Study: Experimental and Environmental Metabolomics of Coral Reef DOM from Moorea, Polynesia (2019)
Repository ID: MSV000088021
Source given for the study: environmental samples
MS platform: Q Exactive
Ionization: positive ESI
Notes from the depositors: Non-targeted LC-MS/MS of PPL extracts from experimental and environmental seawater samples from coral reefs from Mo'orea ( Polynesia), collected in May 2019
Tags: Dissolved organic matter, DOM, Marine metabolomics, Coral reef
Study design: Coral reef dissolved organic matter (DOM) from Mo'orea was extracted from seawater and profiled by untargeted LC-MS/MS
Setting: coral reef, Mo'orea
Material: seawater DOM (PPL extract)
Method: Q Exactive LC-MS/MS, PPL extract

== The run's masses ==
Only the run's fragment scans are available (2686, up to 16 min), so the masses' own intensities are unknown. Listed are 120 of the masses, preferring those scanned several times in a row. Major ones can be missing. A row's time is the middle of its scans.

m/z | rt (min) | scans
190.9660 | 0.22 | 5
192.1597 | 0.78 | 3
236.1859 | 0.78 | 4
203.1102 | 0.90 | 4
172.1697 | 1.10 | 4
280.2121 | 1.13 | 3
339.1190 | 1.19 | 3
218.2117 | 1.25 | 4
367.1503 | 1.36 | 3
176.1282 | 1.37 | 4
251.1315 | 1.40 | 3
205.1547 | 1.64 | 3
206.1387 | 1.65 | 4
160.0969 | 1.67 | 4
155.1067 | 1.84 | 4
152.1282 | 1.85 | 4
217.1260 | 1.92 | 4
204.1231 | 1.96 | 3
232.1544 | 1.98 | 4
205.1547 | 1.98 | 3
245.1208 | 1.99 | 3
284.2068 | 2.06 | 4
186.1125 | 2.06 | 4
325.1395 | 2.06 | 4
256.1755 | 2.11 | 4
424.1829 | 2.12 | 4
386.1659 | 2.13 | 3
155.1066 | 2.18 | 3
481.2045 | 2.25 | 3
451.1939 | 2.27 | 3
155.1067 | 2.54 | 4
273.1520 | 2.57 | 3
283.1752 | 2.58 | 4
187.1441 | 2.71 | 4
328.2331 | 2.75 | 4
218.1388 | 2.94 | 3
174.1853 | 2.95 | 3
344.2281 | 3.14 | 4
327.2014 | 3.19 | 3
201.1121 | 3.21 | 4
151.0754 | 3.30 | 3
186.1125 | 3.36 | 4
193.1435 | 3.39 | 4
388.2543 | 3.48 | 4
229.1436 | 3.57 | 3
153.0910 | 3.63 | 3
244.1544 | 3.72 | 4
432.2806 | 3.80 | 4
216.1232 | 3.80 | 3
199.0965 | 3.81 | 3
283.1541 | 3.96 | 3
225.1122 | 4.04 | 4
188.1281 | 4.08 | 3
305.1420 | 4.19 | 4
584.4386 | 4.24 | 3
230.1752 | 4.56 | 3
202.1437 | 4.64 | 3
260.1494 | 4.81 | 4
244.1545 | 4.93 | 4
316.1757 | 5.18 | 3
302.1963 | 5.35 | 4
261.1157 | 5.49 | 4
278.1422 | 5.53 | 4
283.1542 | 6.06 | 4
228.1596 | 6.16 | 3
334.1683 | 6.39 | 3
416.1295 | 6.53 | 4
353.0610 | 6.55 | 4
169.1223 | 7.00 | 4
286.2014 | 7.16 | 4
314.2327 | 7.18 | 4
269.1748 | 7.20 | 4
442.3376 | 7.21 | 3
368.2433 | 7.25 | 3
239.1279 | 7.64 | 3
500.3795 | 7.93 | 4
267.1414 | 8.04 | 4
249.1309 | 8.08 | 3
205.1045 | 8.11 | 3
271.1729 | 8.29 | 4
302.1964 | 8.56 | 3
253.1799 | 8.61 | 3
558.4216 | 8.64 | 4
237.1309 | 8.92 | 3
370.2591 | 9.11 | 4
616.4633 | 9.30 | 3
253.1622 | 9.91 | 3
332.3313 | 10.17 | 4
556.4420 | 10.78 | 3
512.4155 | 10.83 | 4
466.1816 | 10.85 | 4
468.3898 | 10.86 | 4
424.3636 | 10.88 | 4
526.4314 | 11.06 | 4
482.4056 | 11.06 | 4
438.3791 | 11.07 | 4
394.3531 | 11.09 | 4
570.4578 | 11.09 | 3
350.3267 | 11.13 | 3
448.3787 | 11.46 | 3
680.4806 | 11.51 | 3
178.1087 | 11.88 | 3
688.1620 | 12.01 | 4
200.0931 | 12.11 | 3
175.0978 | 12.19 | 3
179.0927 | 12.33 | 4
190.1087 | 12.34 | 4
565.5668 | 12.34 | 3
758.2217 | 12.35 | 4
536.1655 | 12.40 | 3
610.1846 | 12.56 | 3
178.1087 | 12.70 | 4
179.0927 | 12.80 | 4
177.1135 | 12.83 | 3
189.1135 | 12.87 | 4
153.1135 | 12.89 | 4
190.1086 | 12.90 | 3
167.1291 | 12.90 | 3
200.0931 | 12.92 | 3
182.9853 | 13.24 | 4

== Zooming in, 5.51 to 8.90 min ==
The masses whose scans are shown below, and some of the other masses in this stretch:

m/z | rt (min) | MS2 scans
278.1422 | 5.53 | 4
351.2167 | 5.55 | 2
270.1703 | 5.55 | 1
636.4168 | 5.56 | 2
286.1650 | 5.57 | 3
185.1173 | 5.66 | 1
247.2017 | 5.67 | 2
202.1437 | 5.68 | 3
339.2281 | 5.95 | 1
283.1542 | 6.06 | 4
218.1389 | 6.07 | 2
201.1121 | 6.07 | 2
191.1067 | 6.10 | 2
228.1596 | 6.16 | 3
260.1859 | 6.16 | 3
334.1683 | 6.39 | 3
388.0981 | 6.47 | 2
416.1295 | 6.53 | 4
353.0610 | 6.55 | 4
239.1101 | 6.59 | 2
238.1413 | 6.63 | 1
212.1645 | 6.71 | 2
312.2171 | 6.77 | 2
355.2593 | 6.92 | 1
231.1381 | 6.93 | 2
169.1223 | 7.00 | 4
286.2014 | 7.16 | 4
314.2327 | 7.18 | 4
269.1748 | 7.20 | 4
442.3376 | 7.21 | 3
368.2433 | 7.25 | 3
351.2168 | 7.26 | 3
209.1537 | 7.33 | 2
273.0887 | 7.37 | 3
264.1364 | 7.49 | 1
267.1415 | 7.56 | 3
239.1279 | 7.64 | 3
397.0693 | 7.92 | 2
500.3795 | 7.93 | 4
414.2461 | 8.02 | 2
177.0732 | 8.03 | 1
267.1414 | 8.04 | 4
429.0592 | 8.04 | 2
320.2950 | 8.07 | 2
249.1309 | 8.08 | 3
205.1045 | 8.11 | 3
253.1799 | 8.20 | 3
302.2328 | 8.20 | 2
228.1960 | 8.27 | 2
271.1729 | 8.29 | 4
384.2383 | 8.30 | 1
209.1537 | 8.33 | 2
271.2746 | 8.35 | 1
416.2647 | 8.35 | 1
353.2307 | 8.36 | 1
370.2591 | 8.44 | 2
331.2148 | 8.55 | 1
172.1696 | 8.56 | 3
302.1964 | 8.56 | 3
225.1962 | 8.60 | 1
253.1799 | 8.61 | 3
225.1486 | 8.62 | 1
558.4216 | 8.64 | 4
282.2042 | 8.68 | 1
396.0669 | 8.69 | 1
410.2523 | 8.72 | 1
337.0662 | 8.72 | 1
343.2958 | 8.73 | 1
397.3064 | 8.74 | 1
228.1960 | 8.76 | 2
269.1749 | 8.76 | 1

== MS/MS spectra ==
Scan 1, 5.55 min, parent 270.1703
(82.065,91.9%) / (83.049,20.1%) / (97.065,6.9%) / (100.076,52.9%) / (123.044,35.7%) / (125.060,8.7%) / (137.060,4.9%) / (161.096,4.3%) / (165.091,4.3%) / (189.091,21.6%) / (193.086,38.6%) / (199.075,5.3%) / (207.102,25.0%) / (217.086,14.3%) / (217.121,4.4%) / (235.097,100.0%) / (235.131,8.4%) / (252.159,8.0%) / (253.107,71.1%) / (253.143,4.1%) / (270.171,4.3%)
Composition C14H24NO4+; not identified further.
Assigned peaks: 82.065 C5H8N+; 83.049 C5H7O+; 97.065 C6H9O+; 100.076 C5H10NO+; 123.044 C7H7O2+; 125.060 C7H9O2+; 137.060 C8H9O2+; 161.096 C11H13O+; 165.091 C10H13O2+; 189.091 C12H13O2+; 193.086 C11H13O3+; 207.102 C12H15O3+; 252.159 C14H22NO3+ (loss of H2O); 253.143 C14H21O4+ (loss of NH3); 270.171 C14H24NO4+ precursor

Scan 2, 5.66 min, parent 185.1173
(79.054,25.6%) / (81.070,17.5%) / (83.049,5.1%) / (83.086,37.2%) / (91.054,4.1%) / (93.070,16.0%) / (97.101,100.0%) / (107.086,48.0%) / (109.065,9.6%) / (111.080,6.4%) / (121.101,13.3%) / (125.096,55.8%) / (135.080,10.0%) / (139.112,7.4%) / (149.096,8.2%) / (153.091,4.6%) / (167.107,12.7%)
Tentatively COC(=O)CCCCCCCC(=O)O (C10H18O4, [M+H-H2O]+).
Assigned peaks: 79.054 C6H7+; 81.070 C6H9+; 83.049 C5H7O+; 83.086 C6H11+; 91.054 C7H7+; 93.070 C7H9+ (loss of C3H8O3); 97.101 C7H13+ (loss of C3H4O3); 107.086 C8H11+ (loss of C2H6O3); 109.065 C7H9O+ (loss of C3H8O2); 111.080 C7H11O+ (loss of C3H6O2); 125.096 C8H13O+ (loss of C2H4O2); 135.080 C9H11O+; 139.112 C9H15O+ (loss of CH2O2); 149.096 C10H13O+ (loss of 2 H2O); 153.091 C9H13O2+ (loss of CH4O); 167.107 C10H15O2+ (loss of H2O)
Chance of each structure for C10H18O4 [M+H-H2O]+: COC(=O)CCCCCCCC(=O)O (0.59); Sebacic acid, O=C(O)CCCCCCCCC(=O)O (0.06); something else (0.35)

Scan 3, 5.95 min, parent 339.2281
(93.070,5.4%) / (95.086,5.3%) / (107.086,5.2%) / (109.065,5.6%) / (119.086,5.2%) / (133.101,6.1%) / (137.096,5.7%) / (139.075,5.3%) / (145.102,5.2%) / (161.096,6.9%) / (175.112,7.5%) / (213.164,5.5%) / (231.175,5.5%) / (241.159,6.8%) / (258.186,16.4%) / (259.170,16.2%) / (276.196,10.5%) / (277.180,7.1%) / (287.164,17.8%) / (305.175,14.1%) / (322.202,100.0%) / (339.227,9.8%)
Composition C18H31N2O4+; not identified further.
Assigned peaks: 93.070 C7H9+; 95.086 C7H11+; 107.086 C8H11+; 109.065 C7H9O+; 119.086 C9H11+; 133.101 C10H13+; 137.096 C9H13O+; 139.075 C8H11O2+; 145.102 C11H13+; 161.096 C11H13O+; 175.112 C12H15O+; 213.164 C16H21+; 231.175 C16H23O+; 241.159 C17H21O+; 258.186 C17H24NO+; 259.170 C17H23O2+; 276.196 C17H26NO2+ (loss of CH5NO2); 277.180 C17H25O3+ (loss of CH6N2O); 322.202 C18H28NO4+ (loss of NH3); 339.227 C18H31N2O4+ precursor

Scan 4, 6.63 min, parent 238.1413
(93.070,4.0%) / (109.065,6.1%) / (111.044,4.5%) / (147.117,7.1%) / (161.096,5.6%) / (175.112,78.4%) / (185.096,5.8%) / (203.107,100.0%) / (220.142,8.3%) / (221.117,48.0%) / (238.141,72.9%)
Composition C11H21NNaO3+; not identified further. Another ion of the same compound would help confirm this.

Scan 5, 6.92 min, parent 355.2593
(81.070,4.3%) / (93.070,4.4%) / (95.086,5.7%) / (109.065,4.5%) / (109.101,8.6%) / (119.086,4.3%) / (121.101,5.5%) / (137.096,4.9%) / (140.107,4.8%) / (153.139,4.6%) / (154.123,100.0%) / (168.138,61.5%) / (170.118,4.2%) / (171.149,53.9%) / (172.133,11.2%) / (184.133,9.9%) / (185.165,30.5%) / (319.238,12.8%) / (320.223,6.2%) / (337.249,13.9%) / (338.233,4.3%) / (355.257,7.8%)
Likely formula C19H34N2O4 ([M+H]+, ion C19H35N2O4+).
Assigned peaks: 81.070 C6H9+; 93.070 C7H9+; 95.086 C7H11+; 109.065 C7H9O+; 109.101 C8H13+; 119.086 C9H11+; 137.096 C9H13O+; 140.107 C8H14NO+; 153.139 C9H17N2+; 154.123 C9H16NO+; 168.138 C10H18NO+; 170.118 C9H16NO2+; 171.149 C9H19N2O+; 172.133 C9H18NO2+; 184.133 C10H18NO2+; 185.165 C10H21N2O+; 319.238 C19H31N2O2+ (loss of 2 H2O); 320.223 C19H30NO3+ (loss of H2O + NH3); 337.249 C19H33N2O3+ (loss of H2O); 338.233 C19H32NO4+ (loss of NH3); 355.257 C19H35N2O4+ precursor

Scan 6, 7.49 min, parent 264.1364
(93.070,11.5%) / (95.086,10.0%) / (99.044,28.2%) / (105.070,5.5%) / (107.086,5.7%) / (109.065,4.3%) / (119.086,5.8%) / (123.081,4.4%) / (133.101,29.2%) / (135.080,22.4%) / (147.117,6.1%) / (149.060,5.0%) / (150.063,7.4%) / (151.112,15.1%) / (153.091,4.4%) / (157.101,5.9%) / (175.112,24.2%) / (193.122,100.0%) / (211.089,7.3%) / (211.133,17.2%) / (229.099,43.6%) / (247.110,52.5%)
Composition C13H23KNO2+; not identified further. Another ion of the same compound would help confirm this.
Assigned peaks: 93.070 C7H9+; 95.086 C7H11+; 99.044 C5H7O2+; 105.070 C8H9+; 107.086 C8H11+; 109.065 C7H9O+; 119.086 C9H11+; 133.101 C10H13+; 135.080 C9H11O+; 147.117 C11H15+; 151.112 C10H15O+; 153.091 C9H13O2+; 157.101 C12H13+; 175.112 C12H15O+; 193.122 C12H17O2+; 211.089 C13H16K+ (loss of 2 H2O + NH3); 229.099 C13H18KO+ (loss of H2O + NH3); 247.110 C13H20KO2+ (loss of NH3)

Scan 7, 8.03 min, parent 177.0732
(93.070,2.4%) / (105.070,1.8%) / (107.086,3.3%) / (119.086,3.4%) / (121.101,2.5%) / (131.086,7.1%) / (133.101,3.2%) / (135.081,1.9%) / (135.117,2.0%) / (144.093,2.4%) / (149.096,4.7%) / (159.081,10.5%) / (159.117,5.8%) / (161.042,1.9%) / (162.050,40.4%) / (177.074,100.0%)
Composition C11H13S+; not identified further. May be an in-source fragment.
Assigned peaks: 93.070 C7H9+ (loss of C4H4S); 105.070 C8H9+ (loss of C3H4S); 107.086 C8H11+ (loss of C3H2S); 119.086 C9H11+ (loss of C2H2S); 131.086 C10H11+ (loss of CH2S); 133.101 C10H13+ (loss of CS); 161.042 C10H9S+ (loss of CH4); 162.050 C10H10S+•; 177.074 C11H13S+ precursor

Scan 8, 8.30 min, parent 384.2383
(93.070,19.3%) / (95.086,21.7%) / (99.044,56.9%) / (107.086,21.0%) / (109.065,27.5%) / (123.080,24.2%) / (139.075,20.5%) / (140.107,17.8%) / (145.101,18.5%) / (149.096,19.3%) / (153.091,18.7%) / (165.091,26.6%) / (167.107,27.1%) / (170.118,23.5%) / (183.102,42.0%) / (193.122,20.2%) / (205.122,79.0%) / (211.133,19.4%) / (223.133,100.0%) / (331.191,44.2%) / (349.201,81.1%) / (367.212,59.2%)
Composition C20H34NO6+; not identified further.
Assigned peaks: 93.070 C7H9+; 95.086 C7H11+; 99.044 C5H7O2+; 107.086 C8H11+; 109.065 C7H9O+; 139.075 C8H11O2+; 145.101 C11H13+; 149.096 C10H13O+; 153.091 C9H13O2+; 165.091 C10H13O2+; 167.107 C10H15O2+; 170.118 C9H16NO2+; 183.102 C10H15O3+; 193.122 C12H17O2+; 205.122 C13H17O2+; 211.133 C12H19O3+; 223.133 C13H19O3+; 331.191 C20H27O4+ (loss of 2 H2O + NH3); 349.201 C20H29O5+ (loss of H2O + NH3); 367.212 C20H31O6+ (loss of NH3)

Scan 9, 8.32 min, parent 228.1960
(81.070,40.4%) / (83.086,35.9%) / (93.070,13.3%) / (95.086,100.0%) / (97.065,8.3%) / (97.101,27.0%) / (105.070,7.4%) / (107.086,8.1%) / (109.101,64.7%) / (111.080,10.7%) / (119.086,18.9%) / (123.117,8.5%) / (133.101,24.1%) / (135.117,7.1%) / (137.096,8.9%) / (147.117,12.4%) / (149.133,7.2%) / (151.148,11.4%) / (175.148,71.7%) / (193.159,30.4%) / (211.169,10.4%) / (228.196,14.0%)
Composition C13H26NO2+; not identified further. Class: Fatty Acyls.
Assigned peaks: 81.070 C6H9+; 83.086 C6H11+; 93.070 C7H9+; 95.086 C7H11+; 97.065 C6H9O+; 97.101 C7H13+; 105.070 C8H9+; 107.086 C8H11+; 109.101 C8H13+; 111.080 C7H11O+; 119.086 C9H11+; 123.117 C9H15+; 133.101 C10H13+; 135.117 C10H15+; 147.117 C11H15+; 149.133 C11H17+; 151.148 C11H19+ (loss of C2H7NO2); 175.148 C13H19+ (loss of 2 H2O + NH3); 193.159 C13H21O+ (loss of H2O + NH3); 211.169 C13H23O2+ (loss of NH3); 228.196 C13H26NO2+ precursor

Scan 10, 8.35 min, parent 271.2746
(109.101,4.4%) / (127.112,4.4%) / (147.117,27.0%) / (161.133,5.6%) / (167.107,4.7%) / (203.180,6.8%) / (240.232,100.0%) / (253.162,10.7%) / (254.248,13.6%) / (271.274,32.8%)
Likely formula C16H34N2O ([M+H]+, ion C16H35N2O+).
Assigned peaks: 109.101 C8H13+; 127.112 C8H15O+; 147.117 C11H15+; 240.232 C15H30NO+ (loss of CH5N); 254.248 C16H32NO+ (loss of NH3); 271.274 C16H35N2O+ precursor
Chance of each structure for C16H34N2O [M+H]+: N-[3-(methylamino)propyl]dodecanamide, CCCCCCCCCCCC(=O)NCCCNC (0.10); N-(3-aminopropyl)-N-methyldodecanamide, CCCCCCCCCCCC(=O)N(C)CCCN (0.04); something else (0.86)

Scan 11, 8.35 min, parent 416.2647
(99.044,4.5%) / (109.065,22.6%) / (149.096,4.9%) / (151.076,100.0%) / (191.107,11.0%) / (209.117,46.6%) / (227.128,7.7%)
Composition C21H38NO7+; not identified further.
Assigned peaks: 99.044 C5H7O2+; 109.065 C7H9O+; 149.096 C10H13O+; 151.076 C9H11O2+; 191.107 C12H15O2+; 209.117 C12H17O3+; 227.128 C12H19O4+

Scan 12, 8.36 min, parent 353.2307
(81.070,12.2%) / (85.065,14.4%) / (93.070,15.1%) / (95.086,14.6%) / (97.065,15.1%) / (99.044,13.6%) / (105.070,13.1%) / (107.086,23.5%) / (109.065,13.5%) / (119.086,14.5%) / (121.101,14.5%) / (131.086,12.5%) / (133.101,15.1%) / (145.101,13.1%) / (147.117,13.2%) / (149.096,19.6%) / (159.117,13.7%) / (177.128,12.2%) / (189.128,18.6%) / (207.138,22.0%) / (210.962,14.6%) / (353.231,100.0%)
Composition C20H33O5+; not identified further.
Assigned peaks: 81.070 C6H9+; 85.065 C5H9O+; 93.070 C7H9+; 95.086 C7H11+; 97.065 C6H9O+; 99.044 C5H7O2+; 105.070 C8H9+; 107.086 C8H11+; 109.065 C7H9O+; 119.086 C9H11+; 131.086 C10H11+; 133.101 C10H13+; 145.101 C11H13+; 147.117 C11H15+; 149.096 C10H13O+; 159.117 C12H15+; 177.128 C12H17O+; 189.128 C13H17O+; 207.138 C13H19O2+; 353.231 C20H33O5+ precursor

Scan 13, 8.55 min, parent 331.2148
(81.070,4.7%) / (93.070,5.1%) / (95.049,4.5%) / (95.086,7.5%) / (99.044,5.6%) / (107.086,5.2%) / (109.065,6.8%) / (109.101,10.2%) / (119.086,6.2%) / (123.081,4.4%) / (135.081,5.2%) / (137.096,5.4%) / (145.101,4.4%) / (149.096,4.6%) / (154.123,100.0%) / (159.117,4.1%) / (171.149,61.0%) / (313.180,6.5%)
Small ions: 171.149 C9H19N2O+, 154.123 C9H16NO+, 137.096 C9H13O+, 119.086 C9H11+, 109.101 C8H13+, 109.065 C7H9O+, 107.086 C8H11+, 99.044 C5H7O2+, 95.086 C7H11+, 93.070 C7H9+.

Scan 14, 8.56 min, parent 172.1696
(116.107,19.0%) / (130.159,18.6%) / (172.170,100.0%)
Likely formula C10H21NO ([M+H]+, ion C10H22NO+). Class: Carboxylic acids and derivatives.
Assigned peaks: 116.107 C6H14NO+ (loss of C4H8); 130.159 C8H20N+ (loss of C2H2O); 172.170 C10H22NO+ precursor
Chance of each structure for C10H21NO [M+H]+: N,N-Dibutylacetamide, CCCCN(CCCC)C(C)=O (0.39); something else (0.61)

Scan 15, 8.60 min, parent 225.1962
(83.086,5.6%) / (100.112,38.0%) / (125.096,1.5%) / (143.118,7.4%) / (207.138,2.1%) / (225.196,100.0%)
[M+H]+ of C13H24N2O, probably Dicyclohexylurea, O=C(NC1CCCCC1)NC1CCCCC1.
Assigned peaks: 83.086 C6H11+; 100.112 C6H14N+; 125.096 C8H13O+; 143.118 C7H15N2O+ (loss of C6H10); 225.196 C13H25N2O+ precursor
Chance of each structure for C13H24N2O [M+H]+: Dicyclohexylurea, O=C(NC1CCCCC1)NC1CCCCC1 (0.70); something else (0.30)

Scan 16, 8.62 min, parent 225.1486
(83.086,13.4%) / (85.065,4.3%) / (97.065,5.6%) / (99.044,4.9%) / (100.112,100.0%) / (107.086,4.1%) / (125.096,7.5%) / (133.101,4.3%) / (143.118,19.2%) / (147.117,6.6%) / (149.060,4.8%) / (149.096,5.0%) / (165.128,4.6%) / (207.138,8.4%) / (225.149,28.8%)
Likely formula C13H20O3 ([M+H]+, ion C13H21O3+).

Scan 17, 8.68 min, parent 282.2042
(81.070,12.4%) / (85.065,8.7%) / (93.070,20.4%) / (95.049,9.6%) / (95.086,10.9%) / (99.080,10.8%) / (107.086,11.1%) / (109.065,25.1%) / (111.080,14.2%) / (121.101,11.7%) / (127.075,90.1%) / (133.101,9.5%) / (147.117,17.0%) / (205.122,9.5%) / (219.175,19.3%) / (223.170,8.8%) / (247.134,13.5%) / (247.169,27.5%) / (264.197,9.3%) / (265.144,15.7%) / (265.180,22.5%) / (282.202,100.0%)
Small ions: 99.080 C6H11O+, 85.065 C5H9O+, 81.070 C6H9+.

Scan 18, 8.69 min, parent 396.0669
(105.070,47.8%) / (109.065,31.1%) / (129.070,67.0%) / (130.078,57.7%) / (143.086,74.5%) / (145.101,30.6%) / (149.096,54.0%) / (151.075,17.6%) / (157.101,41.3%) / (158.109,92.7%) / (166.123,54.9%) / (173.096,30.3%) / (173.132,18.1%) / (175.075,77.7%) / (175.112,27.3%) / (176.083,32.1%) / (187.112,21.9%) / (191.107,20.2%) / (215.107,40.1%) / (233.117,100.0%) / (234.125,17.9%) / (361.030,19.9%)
Neutral losses: H2O + NH3 to 361.030. Small ions: 173.132 C13H17+, 166.123 C10H16NO+, 157.101 C12H13+, 151.075 C9H11O2+, 149.096 C10H13O+, 145.101 C11H13+, 143.086 C11H11+, 129.070 C10H9+, 109.065 C7H9O+, 105.070 C8H9+. Formula candidates: C18H19ClNO5S+, score 0.12; C11H20NNaO11P+, score 0.11.

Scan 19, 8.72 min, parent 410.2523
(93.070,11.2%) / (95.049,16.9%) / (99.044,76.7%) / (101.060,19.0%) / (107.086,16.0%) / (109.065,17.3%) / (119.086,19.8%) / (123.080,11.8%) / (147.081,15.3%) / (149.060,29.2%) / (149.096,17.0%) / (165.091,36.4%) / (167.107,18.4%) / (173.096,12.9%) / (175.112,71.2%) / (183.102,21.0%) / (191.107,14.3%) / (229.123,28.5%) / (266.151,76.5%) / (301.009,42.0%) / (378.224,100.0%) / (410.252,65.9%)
Best ion formula, uncertain: C22H36NO6+. A better scan would help confirm this.
Assigned peaks: 93.070 C7H9+; 95.049 C6H7O+; 99.044 C5H7O2+; 101.060 C5H9O2+; 107.086 C8H11+; 109.065 C7H9O+; 119.086 C9H11+; 147.081 C10H11O+; 149.060 C9H9O2+; 149.096 C10H13O+; 165.091 C10H13O2+; 167.107 C10H15O2+; 173.096 C12H13O+; 175.112 C12H15O+; 183.102 C10H15O3+; 191.107 C12H15O2+; 266.151 C15H22O4+•; 410.252 C22H36NO6+ precursor

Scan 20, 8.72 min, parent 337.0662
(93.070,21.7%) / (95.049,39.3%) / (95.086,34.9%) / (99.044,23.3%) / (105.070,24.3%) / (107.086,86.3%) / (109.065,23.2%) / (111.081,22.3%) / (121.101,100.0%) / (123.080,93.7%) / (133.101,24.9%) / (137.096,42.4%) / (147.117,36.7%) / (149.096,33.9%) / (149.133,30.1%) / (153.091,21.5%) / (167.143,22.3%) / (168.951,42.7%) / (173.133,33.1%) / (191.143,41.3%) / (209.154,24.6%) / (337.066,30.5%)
Small ions: 133.101 C10H13+, 111.081 C7H11O+, 109.065 C7H9O+, 107.086 C8H11+, 105.070 C8H9+, 99.044 C5H7O2+, 95.086 C7H11+, 95.049 C6H7O+, 93.070 C7H9+.

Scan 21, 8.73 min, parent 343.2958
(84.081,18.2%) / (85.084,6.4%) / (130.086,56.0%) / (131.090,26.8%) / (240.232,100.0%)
Composition C19H39N2O3+; not identified further. Class: Carboxylic acids and derivatives.
Assigned peaks: 84.081 C5H10N+; 130.086 C6H12NO2+; 240.232 C15H30NO+

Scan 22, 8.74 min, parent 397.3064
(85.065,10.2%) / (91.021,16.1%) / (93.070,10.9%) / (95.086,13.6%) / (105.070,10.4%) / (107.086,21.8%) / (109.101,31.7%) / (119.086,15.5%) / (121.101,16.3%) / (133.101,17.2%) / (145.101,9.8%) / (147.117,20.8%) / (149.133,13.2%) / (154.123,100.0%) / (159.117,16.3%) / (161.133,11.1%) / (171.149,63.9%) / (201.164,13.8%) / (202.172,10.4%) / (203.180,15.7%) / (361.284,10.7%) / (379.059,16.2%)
Likely formula C22H40N2O4 ([M+H]+, ion C22H41N2O4+). A better scan would help confirm this.
Assigned peaks: 85.065 C5H9O+; 93.070 C7H9+; 95.086 C7H11+; 105.070 C8H9+; 107.086 C8H11+; 109.101 C8H13+; 119.086 C9H11+; 133.101 C10H13+; 145.101 C11H13+; 147.117 C11H15+; 149.133 C11H17+; 154.123 C9H16NO+; 159.117 C12H15+; 161.133 C12H17+; 171.149 C9H19N2O+; 201.164 C15H21+; 202.172 C15H22+•; 203.180 C15H23+; 361.284 C22H37N2O2+ (loss of 2 H2O)

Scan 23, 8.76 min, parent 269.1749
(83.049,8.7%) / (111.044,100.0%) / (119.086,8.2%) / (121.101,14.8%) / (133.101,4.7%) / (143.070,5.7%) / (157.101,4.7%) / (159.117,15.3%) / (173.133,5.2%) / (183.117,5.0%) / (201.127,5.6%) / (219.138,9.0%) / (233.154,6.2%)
Likely formula C15H24O4 ([M+H]+, ion C15H25O4+).
Assigned peaks: 83.049 C5H7O+; 111.044 C6H7O2+; 119.086 C9H11+; 133.101 C10H13+; 143.070 C7H11O3+; 157.101 C12H13+; 159.117 C12H15+; 173.133 C13H17+; 183.117 C14H15+; 201.127 C14H17O+; 219.138 C14H19O2+; 233.154 C15H21O2+ (loss of 2 H2O)

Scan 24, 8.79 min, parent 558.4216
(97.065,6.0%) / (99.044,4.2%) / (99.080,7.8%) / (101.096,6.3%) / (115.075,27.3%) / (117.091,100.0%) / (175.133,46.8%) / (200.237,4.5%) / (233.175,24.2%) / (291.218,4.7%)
Tentatively PPG (9), CC(O)COC(C)COC(C)COC(C)COC(C)COC(C)COC(C)COC(C)COC(C)CO (C27H56O10, [M+NH4]+). Class: Organooxygen compounds.
Assigned peaks: 97.065 C6H9O+; 99.044 C5H7O2+; 99.080 C6H11O+; 101.096 C6H13O+; 115.075 C6H11O2+; 117.091 C6H13O2+; 175.133 C9H19O3+; 200.237 C13H30N+; 233.175 C12H25O4+
Chance of each structure for C27H56O10 [M+NH4]+: PPG (9), CC(O)COC(C)COC(C)COC(C)COC(C)COC(C)COC(C)COC(C)COC(C)CO (0.65); something else (0.35)

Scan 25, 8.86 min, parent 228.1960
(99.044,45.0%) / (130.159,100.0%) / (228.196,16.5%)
Likely formula C13H25NO2 ([M+H]+, ion C13H26NO2+).
Assigned peaks: 99.044 C5H7O2+; 130.159 C8H20N+ (loss of C5H6O2); 228.196 C13H26NO2+ precursor
Chance of each structure for C13H25NO2 [M+H]+: N-octyl-4-oxopentanamide, CCCCCCCCNC(=O)CCC(C)=O (0.35); something else (0.65)

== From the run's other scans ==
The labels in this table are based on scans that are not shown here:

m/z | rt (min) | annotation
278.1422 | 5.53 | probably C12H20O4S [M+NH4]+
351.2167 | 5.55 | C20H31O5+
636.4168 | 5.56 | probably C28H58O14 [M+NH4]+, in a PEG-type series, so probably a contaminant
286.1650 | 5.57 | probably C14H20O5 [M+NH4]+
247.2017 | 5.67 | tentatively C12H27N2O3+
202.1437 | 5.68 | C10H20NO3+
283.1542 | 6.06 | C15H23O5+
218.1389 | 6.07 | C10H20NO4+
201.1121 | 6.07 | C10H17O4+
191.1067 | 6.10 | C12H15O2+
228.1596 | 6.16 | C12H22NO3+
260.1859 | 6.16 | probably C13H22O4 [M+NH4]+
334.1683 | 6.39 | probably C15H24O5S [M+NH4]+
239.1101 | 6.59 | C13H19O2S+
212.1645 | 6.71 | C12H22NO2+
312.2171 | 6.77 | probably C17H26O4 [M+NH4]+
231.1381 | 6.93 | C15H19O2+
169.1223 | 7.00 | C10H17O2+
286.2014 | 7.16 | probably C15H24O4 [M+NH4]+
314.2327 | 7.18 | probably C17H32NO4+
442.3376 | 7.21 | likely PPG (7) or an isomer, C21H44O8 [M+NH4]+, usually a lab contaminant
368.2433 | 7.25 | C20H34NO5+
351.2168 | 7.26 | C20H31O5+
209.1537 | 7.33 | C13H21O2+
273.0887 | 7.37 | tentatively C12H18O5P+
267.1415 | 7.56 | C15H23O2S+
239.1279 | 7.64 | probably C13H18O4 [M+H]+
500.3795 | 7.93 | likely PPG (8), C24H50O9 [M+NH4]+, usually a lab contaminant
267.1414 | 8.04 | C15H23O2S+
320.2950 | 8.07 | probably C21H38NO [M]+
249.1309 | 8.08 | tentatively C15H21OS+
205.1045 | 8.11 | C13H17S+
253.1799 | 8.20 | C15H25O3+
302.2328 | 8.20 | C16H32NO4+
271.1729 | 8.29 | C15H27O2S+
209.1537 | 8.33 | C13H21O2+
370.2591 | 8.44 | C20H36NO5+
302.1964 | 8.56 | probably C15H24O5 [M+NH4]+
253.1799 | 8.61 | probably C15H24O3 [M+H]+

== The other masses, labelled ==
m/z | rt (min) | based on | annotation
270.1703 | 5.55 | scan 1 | C14H24NO4+
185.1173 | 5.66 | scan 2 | tentatively COC(=O)CCCCCCCC(=O)O, C10H18O4 [M+H-H2O]+
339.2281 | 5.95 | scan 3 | C18H31N2O4+
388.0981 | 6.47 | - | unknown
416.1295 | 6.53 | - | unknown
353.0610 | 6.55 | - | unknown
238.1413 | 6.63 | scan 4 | probably C11H21NNaO3+
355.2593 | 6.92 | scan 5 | probably C19H34N2O4 [M+H]+
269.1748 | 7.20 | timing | probably [M+H]+ of the molecule that gives 286.2014 (C15H24O4)
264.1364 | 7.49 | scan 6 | probably C13H23KNO2+
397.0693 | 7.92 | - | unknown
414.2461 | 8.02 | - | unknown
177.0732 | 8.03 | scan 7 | probably C11H13S+
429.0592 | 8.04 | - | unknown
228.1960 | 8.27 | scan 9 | C13H26NO2+
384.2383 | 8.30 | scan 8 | C20H34NO6+
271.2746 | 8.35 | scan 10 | probably C16H34N2O [M+H]+
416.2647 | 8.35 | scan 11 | C21H38NO7+
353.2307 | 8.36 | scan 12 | C20H33O5+
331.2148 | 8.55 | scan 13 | unknown
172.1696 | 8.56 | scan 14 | probably C10H21NO [M+H]+
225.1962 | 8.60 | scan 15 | likely Dicyclohexylurea, C13H24N2O [M+H]+, usually a lab contaminant
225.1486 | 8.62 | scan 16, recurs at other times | probably C13H20O3 [M+H]+ (perhaps background, or a peak's tail)
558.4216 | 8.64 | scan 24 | tentatively PPG (9), C27H56O10 [M+NH4]+, usually a lab contaminant
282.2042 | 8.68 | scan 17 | unknown
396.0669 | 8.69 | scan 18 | unknown
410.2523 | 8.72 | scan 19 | tentatively C22H36NO6+
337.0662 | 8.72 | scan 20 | unknown
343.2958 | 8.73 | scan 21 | C19H39N2O3+
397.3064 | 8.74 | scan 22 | probably C22H40N2O4 [M+H]+
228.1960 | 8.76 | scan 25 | probably C13H25NO2 [M+H]+
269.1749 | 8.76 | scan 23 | probably C15H24O4 [M+H]+

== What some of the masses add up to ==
- At 7.16 min, 2 masses probably come from one molecule, C15H24O4: 286.2014 [M+NH4]+ and 269.1748 [M+H]+.